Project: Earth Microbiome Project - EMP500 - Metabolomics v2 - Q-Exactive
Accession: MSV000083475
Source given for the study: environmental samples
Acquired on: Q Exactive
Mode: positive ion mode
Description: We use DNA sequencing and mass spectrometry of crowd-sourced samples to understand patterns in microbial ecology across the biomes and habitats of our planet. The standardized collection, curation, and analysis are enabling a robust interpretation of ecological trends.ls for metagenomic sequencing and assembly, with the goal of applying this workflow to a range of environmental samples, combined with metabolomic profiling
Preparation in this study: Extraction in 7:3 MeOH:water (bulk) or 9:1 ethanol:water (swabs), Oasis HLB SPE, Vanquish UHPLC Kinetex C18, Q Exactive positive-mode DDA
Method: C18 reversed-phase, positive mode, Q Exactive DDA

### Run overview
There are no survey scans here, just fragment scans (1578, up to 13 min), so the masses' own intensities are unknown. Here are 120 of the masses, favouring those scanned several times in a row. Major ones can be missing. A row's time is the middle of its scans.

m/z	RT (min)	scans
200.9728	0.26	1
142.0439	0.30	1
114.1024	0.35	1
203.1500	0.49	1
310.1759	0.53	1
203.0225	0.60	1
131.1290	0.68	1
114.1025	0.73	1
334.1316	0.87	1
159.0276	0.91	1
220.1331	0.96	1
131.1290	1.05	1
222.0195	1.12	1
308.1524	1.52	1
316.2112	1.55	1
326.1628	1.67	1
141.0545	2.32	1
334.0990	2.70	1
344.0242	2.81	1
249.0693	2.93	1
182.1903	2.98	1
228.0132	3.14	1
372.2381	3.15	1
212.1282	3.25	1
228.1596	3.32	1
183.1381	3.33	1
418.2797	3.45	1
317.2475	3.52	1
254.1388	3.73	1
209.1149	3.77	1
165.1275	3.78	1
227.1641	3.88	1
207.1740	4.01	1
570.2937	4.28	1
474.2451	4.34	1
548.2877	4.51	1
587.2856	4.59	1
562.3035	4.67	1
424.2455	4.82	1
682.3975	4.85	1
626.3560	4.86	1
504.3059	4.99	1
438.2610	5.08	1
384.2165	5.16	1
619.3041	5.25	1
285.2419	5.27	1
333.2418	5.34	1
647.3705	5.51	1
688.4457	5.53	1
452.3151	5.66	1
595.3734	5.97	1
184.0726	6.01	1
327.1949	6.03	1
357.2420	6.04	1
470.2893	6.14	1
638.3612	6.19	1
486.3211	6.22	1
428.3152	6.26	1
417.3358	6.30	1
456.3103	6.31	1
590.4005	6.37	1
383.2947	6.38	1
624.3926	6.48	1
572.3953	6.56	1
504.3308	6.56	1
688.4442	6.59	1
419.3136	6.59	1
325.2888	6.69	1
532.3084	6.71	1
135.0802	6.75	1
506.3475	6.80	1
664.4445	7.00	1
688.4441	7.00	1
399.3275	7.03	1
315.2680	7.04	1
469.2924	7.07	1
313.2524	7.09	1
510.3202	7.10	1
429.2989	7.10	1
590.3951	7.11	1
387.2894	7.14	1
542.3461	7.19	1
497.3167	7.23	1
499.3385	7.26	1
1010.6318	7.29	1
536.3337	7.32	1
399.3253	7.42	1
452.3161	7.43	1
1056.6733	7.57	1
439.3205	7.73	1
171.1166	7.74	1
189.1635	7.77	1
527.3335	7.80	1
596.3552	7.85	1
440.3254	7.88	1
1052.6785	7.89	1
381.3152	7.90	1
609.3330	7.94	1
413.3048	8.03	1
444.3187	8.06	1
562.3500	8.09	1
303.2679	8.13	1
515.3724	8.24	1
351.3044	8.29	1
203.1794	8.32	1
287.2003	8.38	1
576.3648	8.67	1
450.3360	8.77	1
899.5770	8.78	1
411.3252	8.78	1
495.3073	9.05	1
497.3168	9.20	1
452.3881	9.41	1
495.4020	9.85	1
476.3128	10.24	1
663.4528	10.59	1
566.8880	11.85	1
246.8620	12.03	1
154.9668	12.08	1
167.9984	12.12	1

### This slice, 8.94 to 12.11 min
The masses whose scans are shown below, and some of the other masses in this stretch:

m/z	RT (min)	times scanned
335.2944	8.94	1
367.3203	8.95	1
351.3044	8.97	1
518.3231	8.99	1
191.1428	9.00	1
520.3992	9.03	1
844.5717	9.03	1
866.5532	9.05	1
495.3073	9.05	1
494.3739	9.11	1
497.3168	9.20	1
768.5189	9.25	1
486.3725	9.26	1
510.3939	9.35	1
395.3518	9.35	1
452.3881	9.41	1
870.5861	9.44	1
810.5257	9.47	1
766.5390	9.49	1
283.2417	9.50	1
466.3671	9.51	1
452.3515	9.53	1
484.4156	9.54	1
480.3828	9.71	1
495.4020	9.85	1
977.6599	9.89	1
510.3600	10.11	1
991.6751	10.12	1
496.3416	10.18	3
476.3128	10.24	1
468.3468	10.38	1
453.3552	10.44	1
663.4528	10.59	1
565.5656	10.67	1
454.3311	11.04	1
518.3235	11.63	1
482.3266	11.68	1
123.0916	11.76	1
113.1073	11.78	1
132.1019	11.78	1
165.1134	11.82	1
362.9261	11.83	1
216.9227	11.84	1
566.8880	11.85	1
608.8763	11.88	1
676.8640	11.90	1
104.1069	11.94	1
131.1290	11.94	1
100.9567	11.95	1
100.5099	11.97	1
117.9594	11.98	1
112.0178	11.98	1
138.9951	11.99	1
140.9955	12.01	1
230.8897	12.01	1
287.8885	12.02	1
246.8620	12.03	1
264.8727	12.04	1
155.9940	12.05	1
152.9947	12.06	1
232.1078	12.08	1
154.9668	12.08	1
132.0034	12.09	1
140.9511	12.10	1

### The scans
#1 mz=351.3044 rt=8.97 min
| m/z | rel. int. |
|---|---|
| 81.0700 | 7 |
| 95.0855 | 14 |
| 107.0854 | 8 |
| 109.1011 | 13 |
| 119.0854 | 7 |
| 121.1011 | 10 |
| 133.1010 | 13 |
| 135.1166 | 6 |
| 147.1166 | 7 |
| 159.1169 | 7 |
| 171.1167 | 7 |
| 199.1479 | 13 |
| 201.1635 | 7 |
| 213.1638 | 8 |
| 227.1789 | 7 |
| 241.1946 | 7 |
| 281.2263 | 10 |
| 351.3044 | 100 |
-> Tentative composition C26H39+.
Peak assignments: m/z 351.3044 C26H39+ (precursor); m/z 281.2263 C21H29+ (C5H10 lost); m/z 241.1946 C18H25+; m/z 227.1789 C17H23+; m/z 213.1638 C16H21+; m/z 201.1635 C15H21+; m/z 199.1479 C15H19+; m/z 171.1167 C13H15+; m/z 159.1169 C12H15+; m/z 147.1166 C11H15+; m/z 119.0854 C9H11+; m/z 109.1011 C8H13+; m/z 107.0854 C8H11+; m/z 95.0855 C7H11+; m/z 81.0700 C6H9+

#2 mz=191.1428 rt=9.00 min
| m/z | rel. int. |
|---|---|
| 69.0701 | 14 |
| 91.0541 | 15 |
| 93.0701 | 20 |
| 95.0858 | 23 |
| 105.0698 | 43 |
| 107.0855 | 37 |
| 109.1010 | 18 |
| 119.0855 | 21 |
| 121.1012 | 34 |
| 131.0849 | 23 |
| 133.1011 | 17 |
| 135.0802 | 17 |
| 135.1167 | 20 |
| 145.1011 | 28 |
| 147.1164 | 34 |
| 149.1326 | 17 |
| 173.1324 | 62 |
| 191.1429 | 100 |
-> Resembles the [M+H-2H2O]+ spectrum of Dihydrojasmonic Acid (CCCCCC1C(=O)CCC1CC(=O)O, m/z 177.1274); the precursor differs by +CH2. 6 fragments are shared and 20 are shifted. Ion formula C13H19O+. Most simply one more CH2 (methylated form or homolog), position undetermined. The link is tentative.
Peak assignments: m/z 191.1429 C13H19O+ (precursor); m/z 173.1324 C13H17+ (H2O lost); m/z 149.1326 C11H17+ (C2H2O lost); m/z 147.1164 C11H15+ (C2H4O lost); m/z 145.1011 C11H13+ (C2H6O lost); m/z 135.0802 C9H11O+ (C4H8 lost); m/z 131.0849 C10H11+ (C3H8O lost); m/z 119.0855 C9H11+ (C4H8O lost); m/z 109.1010 C8H13+ (C5H6O lost); m/z 107.0855 C8H11+ (C5H8O lost); m/z 105.0698 C8H9+ (C5H10O lost); m/z 95.0858 C7H11+ (C6H8O lost); m/z 93.0701 C7H9+ (C6H10O lost); m/z 91.0541 C7H7+; m/z 69.0701 C5H9+

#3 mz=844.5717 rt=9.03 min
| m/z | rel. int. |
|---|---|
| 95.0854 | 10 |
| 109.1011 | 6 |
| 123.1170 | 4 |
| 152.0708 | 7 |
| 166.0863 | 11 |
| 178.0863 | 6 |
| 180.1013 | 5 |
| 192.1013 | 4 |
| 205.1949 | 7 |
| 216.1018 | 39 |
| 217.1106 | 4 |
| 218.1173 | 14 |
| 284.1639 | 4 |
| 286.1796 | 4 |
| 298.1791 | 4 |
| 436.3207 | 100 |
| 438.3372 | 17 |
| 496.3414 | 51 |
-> By mass alone: 166.0863 C9H12NO2+, 152.0708 C8H10NO2+, 109.1011 C8H13+, 95.0854 C7H11+.

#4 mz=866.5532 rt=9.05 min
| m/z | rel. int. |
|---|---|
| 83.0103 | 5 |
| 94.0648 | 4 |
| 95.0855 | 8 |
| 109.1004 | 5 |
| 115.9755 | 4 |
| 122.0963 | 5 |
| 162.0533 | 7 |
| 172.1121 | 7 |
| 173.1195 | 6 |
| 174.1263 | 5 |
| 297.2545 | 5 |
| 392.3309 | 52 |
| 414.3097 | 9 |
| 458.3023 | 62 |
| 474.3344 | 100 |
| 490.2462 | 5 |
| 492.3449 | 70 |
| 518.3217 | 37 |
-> By mass alone: 172.1121 C12H14N+, 95.0855 C7H11+.

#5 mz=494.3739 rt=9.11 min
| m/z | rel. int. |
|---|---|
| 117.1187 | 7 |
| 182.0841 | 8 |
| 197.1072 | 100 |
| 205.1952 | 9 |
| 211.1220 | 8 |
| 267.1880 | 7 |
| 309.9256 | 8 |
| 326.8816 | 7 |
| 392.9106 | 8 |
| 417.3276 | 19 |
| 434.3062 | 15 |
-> Candidate ion formulas, none certain: C31H48N3O2+ 0.28.

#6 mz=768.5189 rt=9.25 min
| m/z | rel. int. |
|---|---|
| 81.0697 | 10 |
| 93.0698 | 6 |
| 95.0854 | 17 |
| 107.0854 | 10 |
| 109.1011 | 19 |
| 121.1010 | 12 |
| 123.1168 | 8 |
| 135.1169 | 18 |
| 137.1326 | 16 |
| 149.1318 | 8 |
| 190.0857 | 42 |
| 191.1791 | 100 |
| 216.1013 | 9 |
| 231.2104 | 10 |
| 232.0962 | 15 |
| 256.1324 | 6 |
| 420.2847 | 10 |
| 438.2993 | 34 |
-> By mass alone: 149.1318 C11H17+, 137.1326 C10H17+, 109.1011 C8H13+, 107.0854 C8H11+, 95.0854 C7H11+, 93.0698 C7H9+, 81.0697 C6H9+.

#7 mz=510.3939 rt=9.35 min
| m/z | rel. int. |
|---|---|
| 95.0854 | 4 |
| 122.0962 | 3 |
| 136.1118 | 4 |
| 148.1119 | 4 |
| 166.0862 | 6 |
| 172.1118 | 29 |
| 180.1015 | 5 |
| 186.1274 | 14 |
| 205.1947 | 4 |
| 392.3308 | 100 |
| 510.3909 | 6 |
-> The ion is C33H52NO3+.
Peak assignments: m/z 510.3909 C33H52NO3+ (precursor); m/z 392.3308 C28H42N+; m/z 186.1274 C13H16N+; m/z 180.1015 C10H14NO2+; m/z 172.1118 C12H14N+; m/z 166.0862 C9H12NO2+; m/z 148.1119 C10H14N+; m/z 136.1118 C9H14N+

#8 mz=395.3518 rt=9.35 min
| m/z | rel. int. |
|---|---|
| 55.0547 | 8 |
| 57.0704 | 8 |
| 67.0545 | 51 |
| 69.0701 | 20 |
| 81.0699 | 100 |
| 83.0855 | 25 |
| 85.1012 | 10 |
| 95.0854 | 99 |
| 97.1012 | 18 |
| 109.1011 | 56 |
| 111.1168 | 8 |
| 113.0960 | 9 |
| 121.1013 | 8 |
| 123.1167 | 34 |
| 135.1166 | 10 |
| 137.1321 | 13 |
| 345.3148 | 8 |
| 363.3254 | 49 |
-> The ion is C25H47O3+.
Peak assignments: m/z 363.3254 C24H43O2+ (CH4O lost); m/z 345.3148 C24H41O+; m/z 137.1321 C10H17+; m/z 113.0960 C7H13O+; m/z 111.1168 C8H15+; m/z 109.1011 C8H13+; m/z 97.1012 C7H13+; m/z 95.0854 C7H11+; m/z 85.1012 C6H13+; m/z 83.0855 C6H11+; m/z 81.0699 C6H9+; m/z 69.0701 C5H9+; m/z 67.0545 C5H7+; m/z 57.0704 C4H9+; m/z 55.0547 C4H7+

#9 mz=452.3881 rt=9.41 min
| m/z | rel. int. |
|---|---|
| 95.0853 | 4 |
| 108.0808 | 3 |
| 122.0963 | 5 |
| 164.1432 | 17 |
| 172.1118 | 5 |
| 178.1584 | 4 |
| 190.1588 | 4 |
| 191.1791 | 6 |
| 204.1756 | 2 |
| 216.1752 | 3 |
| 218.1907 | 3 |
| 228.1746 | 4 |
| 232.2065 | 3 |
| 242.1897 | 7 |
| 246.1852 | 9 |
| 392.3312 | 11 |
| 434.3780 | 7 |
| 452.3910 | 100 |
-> Tentative composition C31H50NO+.
Peak assignments: m/z 452.3910 C31H50NO+ (precursor); m/z 434.3780 C31H48N+ (H2O lost); m/z 392.3312 C28H42N+ (C3H8O lost); m/z 246.1852 C16H24NO+; m/z 242.1897 C17H24N+; m/z 232.2065 C16H26N+; m/z 228.1746 C16H22N+; m/z 218.1907 C15H24N+; m/z 216.1752 C15H22N+; m/z 191.1791 C14H23+; m/z 190.1588 C13H20N+; m/z 178.1584 C12H20N+; m/z 172.1118 C12H14N+; m/z 164.1432 C11H18N+; m/z 122.0963 C8H12N+; m/z 108.0808 C7H10N+; m/z 95.0853 C7H11+

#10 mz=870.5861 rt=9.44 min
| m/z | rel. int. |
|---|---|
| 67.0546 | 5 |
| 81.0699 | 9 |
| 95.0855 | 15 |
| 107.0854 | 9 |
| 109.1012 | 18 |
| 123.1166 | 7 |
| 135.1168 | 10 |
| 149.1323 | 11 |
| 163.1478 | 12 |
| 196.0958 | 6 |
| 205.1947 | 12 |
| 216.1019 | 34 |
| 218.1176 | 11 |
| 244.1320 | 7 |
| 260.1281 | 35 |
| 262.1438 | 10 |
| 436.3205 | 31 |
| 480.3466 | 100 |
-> By mass alone: 163.1478 C12H19+, 149.1323 C11H17+, 109.1012 C8H13+, 107.0854 C8H11+, 95.0855 C7H11+, 81.0699 C6H9+, 67.0546 C5H7+.

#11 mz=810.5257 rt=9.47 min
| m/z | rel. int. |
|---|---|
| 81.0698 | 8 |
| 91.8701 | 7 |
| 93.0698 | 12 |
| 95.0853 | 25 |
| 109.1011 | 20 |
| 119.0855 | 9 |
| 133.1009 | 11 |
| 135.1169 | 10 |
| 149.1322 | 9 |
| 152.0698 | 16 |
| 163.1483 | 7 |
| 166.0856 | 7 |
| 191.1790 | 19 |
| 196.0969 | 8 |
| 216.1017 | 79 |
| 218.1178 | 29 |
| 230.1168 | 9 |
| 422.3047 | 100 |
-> Tentative composition C44H77NO10P+.
Peak assignments: m/z 422.3047 C28H40NO2+; m/z 230.1168 C14H16NO2+; m/z 218.1178 C13H16NO2+; m/z 216.1017 C13H14NO2+; m/z 196.0969 C10H14NO3+; m/z 191.1790 C14H23+; m/z 166.0856 C9H12NO2+; m/z 163.1483 C12H19+; m/z 152.0698 C8H10NO2+; m/z 149.1322 C11H17+; m/z 119.0855 C9H11+; m/z 109.1011 C8H13+; m/z 95.0853 C7H11+; m/z 93.0698 C7H9+; m/z 81.0698 C6H9+

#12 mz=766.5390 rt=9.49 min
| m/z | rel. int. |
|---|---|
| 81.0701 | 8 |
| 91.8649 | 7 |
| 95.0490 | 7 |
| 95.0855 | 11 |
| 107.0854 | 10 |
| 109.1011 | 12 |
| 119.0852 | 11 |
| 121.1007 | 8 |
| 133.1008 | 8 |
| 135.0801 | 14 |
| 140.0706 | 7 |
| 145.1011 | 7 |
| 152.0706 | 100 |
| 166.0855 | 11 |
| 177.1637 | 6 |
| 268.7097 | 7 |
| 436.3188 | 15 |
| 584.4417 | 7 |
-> By mass alone: 152.0706 C8H10NO2+, 145.1011 C11H13+, 140.0706 C7H10NO2+, 135.0801 C9H11O+, 119.0852 C9H11+, 109.1011 C8H13+, 107.0854 C8H11+, 95.0855 C7H11+, 95.0490 C6H7O+, 81.0701 C6H9+.

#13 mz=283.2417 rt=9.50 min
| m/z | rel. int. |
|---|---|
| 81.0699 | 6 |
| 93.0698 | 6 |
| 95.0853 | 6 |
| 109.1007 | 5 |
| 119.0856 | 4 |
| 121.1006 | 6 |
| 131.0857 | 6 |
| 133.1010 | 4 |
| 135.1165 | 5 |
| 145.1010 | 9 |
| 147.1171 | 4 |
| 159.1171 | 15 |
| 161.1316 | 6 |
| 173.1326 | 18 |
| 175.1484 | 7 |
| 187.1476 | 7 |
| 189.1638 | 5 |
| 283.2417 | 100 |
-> The ion is C21H31+.
Peak assignments: m/z 283.2417 C21H31+ (precursor); m/z 189.1638 C14H21+ (C7H10 lost); m/z 187.1476 C14H19+ (C7H12 lost); m/z 175.1484 C13H19+; m/z 173.1326 C13H17+; m/z 161.1316 C12H17+; m/z 159.1171 C12H15+; m/z 147.1171 C11H15+; m/z 145.1010 C11H13+; m/z 131.0857 C10H11+; m/z 119.0856 C9H11+; m/z 109.1007 C8H13+; m/z 95.0853 C7H11+; m/z 93.0698 C7H9+; m/z 81.0699 C6H9+
Candidates for C21H34O2 [M+H-2H2O]+, with the chance of each: C=CC1CCC2C3C(O)CC4CC(O)CCC4(C)C3CCC12C, p=15%; C=CC1CCC2C3CCC4CC(O)CCC4(C)C3CC(O)C12C, p=9%; not listed, p=76%

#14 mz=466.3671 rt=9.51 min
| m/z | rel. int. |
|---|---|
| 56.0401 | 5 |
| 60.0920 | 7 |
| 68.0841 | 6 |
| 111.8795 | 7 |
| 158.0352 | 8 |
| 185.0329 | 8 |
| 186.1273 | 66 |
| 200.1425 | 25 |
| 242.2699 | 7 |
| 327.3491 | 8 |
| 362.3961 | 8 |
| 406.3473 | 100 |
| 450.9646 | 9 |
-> The ion is C31H48NO2+.
Peak assignments: m/z 406.3473 C29H44N+ (C2H4O2 lost); m/z 200.1425 C14H18N+; m/z 186.1273 C13H16N+

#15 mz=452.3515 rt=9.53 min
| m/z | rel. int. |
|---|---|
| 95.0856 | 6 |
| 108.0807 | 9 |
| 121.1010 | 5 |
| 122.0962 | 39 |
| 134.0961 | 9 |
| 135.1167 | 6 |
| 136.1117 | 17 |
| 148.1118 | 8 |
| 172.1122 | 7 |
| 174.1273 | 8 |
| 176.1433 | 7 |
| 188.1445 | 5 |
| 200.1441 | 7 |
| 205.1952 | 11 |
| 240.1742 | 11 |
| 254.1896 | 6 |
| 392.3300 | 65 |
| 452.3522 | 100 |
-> The ion is C30H46NO2+.
Peak assignments: m/z 452.3522 C30H46NO2+ (precursor); m/z 392.3300 C28H42N+ (C2H4O2 lost); m/z 254.1896 C18H24N+; m/z 240.1742 C17H22N+; m/z 205.1952 C15H25+; m/z 200.1441 C14H18N+; m/z 176.1433 C12H18N+; m/z 174.1273 C12H16N+; m/z 172.1122 C12H14N+; m/z 148.1118 C10H14N+; m/z 136.1117 C9H14N+; m/z 134.0961 C9H12N+; m/z 122.0962 C8H12N+; m/z 108.0807 C7H10N+; m/z 95.0856 C7H11+

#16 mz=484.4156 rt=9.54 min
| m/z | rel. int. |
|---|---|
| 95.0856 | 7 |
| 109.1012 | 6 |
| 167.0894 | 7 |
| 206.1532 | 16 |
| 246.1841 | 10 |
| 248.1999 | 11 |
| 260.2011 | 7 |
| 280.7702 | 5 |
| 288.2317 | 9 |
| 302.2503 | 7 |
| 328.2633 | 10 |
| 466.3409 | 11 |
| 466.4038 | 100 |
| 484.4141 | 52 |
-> C32H54NO2+ fits the precursor's mass; [M+H]+ of C32H53NO2. Structure not assigned.
Peak assignments: m/z 484.4141 C32H54NO2+ (precursor); m/z 466.4038 C32H52NO+ (H2O lost); m/z 328.2633 C22H34NO+; m/z 288.2317 C19H30NO+; m/z 260.2011 C17H26NO+; m/z 248.1999 C16H26NO+; m/z 246.1841 C16H24NO+; m/z 206.1532 C13H20NO+; m/z 109.1012 C8H13+; m/z 95.0856 C7H11+

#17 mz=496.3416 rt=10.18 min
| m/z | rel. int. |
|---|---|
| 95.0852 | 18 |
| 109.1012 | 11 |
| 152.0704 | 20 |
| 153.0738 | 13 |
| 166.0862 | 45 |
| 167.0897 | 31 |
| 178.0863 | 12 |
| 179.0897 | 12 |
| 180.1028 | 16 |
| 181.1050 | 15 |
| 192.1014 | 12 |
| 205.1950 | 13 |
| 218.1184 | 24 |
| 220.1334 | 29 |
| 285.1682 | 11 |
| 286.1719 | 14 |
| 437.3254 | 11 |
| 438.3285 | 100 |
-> The ion is C31H46NO4+. A better scan would help confirm this.

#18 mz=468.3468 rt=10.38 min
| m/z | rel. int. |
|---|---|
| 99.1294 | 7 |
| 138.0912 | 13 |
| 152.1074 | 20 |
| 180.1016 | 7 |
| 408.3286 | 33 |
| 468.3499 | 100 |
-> By mass alone: 152.1074 C9H14NO+, 138.0912 C8H12NO+.

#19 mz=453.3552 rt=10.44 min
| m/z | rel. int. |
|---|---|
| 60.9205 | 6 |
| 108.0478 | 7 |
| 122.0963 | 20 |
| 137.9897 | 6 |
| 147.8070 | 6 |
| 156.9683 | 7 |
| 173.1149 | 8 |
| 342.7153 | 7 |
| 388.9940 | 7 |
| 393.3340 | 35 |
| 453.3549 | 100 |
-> Precursor loses C2H4O2 to 393.3340. By mass alone: 122.0963 C8H12N+.

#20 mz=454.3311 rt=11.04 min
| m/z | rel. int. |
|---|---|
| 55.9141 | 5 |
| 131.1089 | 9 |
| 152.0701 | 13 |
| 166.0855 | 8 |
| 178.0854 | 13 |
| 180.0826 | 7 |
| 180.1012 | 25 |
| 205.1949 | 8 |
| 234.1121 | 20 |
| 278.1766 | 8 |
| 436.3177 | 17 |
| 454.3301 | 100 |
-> Tentative composition C29H44NO3+.
Peak assignments: m/z 454.3301 C29H44NO3+ (precursor); m/z 234.1121 C13H16NO3+; m/z 205.1949 C15H25+; m/z 180.1012 C10H14NO2+; m/z 178.0854 C10H12NO2+; m/z 166.0855 C9H12NO2+; m/z 152.0701 C8H10NO2+

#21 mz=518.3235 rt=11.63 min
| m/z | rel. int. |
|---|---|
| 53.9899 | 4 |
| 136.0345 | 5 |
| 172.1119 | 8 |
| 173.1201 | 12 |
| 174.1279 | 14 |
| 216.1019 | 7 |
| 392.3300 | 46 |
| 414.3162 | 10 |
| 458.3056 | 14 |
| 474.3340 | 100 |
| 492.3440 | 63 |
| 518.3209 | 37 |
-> Tentative composition C31H45NNaO4+.
Peak assignments: m/z 518.3209 C31H45NNaO4+ (precursor); m/z 474.3340 C30H45NNaO2+ (CO2 lost); m/z 458.3056 C31H40NO2+; m/z 414.3162 C30H40N+; m/z 392.3300 C28H42N+; m/z 216.1019 C13H14NO2+; m/z 174.1279 C12H16N+; m/z 173.1201 C12H15N+•; m/z 172.1119 C12H14N+

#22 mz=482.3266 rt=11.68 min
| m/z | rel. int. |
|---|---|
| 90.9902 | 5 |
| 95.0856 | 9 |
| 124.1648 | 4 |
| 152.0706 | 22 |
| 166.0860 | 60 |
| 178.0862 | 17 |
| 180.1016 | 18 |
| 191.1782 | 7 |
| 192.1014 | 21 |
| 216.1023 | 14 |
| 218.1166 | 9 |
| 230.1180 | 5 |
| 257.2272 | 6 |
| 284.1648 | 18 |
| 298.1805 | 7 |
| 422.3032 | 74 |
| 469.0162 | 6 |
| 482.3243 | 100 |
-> The ion is C30H44NO4+.
Peak assignments: m/z 482.3243 C30H44NO4+ (precursor); m/z 298.1805 C19H24NO2+; m/z 284.1648 C18H22NO2+; m/z 257.2272 C19H29+; m/z 230.1180 C14H16NO2+; m/z 218.1166 C13H16NO2+; m/z 216.1023 C13H14NO2+; m/z 192.1014 C11H14NO2+; m/z 180.1016 C10H14NO2+; m/z 178.0862 C10H12NO2+; m/z 166.0860 C9H12NO2+; m/z 152.0706 C8H10NO2+; m/z 95.0856 C7H11+

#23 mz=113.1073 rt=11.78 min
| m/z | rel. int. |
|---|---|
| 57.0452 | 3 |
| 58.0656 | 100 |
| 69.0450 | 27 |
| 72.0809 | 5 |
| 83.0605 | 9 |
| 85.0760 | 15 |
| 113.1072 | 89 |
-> C6H13N2+; most likely C6H12N2 as [M+H]+. No structure assigned. Class: Organonitrogen compounds.
Peak assignments: m/z 113.1072 C6H13N2+ (precursor); m/z 85.0760 C4H9N2+ (C2H4 lost); m/z 83.0605 C4H7N2+ (C2H6 lost); m/z 72.0809 C4H10N+ (C2H3N lost); m/z 69.0450 C3H5N2+ (C3H8 lost); m/z 58.0656 C3H8N+ (C3H5N lost)
Candidates for C6H13N2 [M]+, with the chance of each: cyanomethyl-ethyl-dimethylazanium, CC[N+](C)(C)CC#N, p=15%; not listed, p=85%

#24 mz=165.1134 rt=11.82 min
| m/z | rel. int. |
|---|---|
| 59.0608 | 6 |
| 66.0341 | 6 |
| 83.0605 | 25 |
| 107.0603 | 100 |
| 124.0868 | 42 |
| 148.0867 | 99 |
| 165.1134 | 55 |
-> The ion is C8H13N4+.
Peak assignments: m/z 165.1134 C8H13N4+ (precursor); m/z 148.0867 C8H10N3+ (NH3 lost); m/z 124.0868 C6H10N3+ (C2H3N lost); m/z 107.0603 C6H7N2+ (C2H6N2 lost); m/z 83.0605 C4H7N2+ (C4H6N2 lost); m/z 66.0341 C4H4N+ (C4H9N3 lost); m/z 59.0608 C2H7N2+

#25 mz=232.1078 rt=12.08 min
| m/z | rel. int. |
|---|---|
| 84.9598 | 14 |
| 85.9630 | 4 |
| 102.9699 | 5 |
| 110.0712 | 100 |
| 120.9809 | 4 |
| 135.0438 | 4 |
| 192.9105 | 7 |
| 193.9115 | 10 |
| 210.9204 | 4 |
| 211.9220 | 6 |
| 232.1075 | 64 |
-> Tentative composition C12H14N3O2+. The call may need more than this one scan.
Peak assignments: m/z 232.1075 C12H14N3O2+ (precursor); m/z 110.0712 C5H8N3+
Candidates for C12H13N3O2 [M+H]+, with the chance of each: Preclathridine A, Cn1cc(Cc2ccc3c(c2)OCO3)nc1N, p=28%; 4-(1,3-benzodioxol-5-ylmethyl)-5-methyl-1H-imidazol-2-amine, Cc1[nH]c(N)nc1Cc1ccc2c(c1)OCO2, p=17%; not listed, p=55%

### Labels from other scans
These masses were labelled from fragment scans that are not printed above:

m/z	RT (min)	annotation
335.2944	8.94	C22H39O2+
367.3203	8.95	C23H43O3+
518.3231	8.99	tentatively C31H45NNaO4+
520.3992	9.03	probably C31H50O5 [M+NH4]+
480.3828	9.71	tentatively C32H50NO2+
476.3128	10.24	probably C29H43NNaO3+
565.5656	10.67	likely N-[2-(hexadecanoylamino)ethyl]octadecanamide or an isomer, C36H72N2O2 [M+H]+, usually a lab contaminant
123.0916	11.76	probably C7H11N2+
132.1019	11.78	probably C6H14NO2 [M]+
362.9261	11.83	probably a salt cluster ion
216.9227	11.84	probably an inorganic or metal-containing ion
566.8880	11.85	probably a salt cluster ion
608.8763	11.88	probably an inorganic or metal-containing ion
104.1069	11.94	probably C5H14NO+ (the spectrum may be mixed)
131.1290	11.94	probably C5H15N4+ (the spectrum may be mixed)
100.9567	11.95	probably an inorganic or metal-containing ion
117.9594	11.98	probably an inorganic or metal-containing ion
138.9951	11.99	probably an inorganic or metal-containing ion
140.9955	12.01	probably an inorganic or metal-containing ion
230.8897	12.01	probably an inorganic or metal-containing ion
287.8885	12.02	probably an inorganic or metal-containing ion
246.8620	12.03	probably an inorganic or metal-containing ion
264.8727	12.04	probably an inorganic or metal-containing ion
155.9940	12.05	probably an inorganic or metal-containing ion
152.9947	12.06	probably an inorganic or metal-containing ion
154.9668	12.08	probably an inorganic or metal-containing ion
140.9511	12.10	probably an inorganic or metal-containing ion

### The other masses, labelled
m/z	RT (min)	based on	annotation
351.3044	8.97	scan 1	tentatively C26H39+
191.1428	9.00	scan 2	C13H19O+
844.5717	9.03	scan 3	not assigned
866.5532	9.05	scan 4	not assigned
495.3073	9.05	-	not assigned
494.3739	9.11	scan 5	not assigned
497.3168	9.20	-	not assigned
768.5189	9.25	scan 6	not assigned
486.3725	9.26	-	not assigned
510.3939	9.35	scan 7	C33H52NO3+
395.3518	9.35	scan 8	C25H47O3+
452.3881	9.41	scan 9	tentatively C31H50NO+
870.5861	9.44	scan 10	not assigned
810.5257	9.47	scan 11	tentatively C44H77NO10P+
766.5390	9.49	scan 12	not assigned
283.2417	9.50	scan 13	C21H31+
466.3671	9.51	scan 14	C31H48NO2+
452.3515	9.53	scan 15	C30H46NO2+
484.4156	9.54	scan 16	probably C32H53NO2 [M+H]+
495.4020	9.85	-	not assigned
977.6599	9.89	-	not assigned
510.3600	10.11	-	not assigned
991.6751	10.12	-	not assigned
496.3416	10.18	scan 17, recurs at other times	probably C31H46NO4+ (perhaps background, or a peak's tail)
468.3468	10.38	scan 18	not assigned
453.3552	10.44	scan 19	not assigned
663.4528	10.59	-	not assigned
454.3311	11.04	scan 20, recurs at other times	tentatively C29H44NO3+ (perhaps background, or a peak's tail)
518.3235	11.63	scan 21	tentatively C31H45NNaO4+
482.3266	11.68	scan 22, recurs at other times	C30H44NO4+ (perhaps background, or a peak's tail)
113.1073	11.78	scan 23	probably C6H12N2 [M+H]+
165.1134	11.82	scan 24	C8H13N4+
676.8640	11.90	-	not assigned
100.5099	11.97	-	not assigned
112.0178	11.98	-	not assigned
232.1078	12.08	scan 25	tentatively C12H14N3O2+
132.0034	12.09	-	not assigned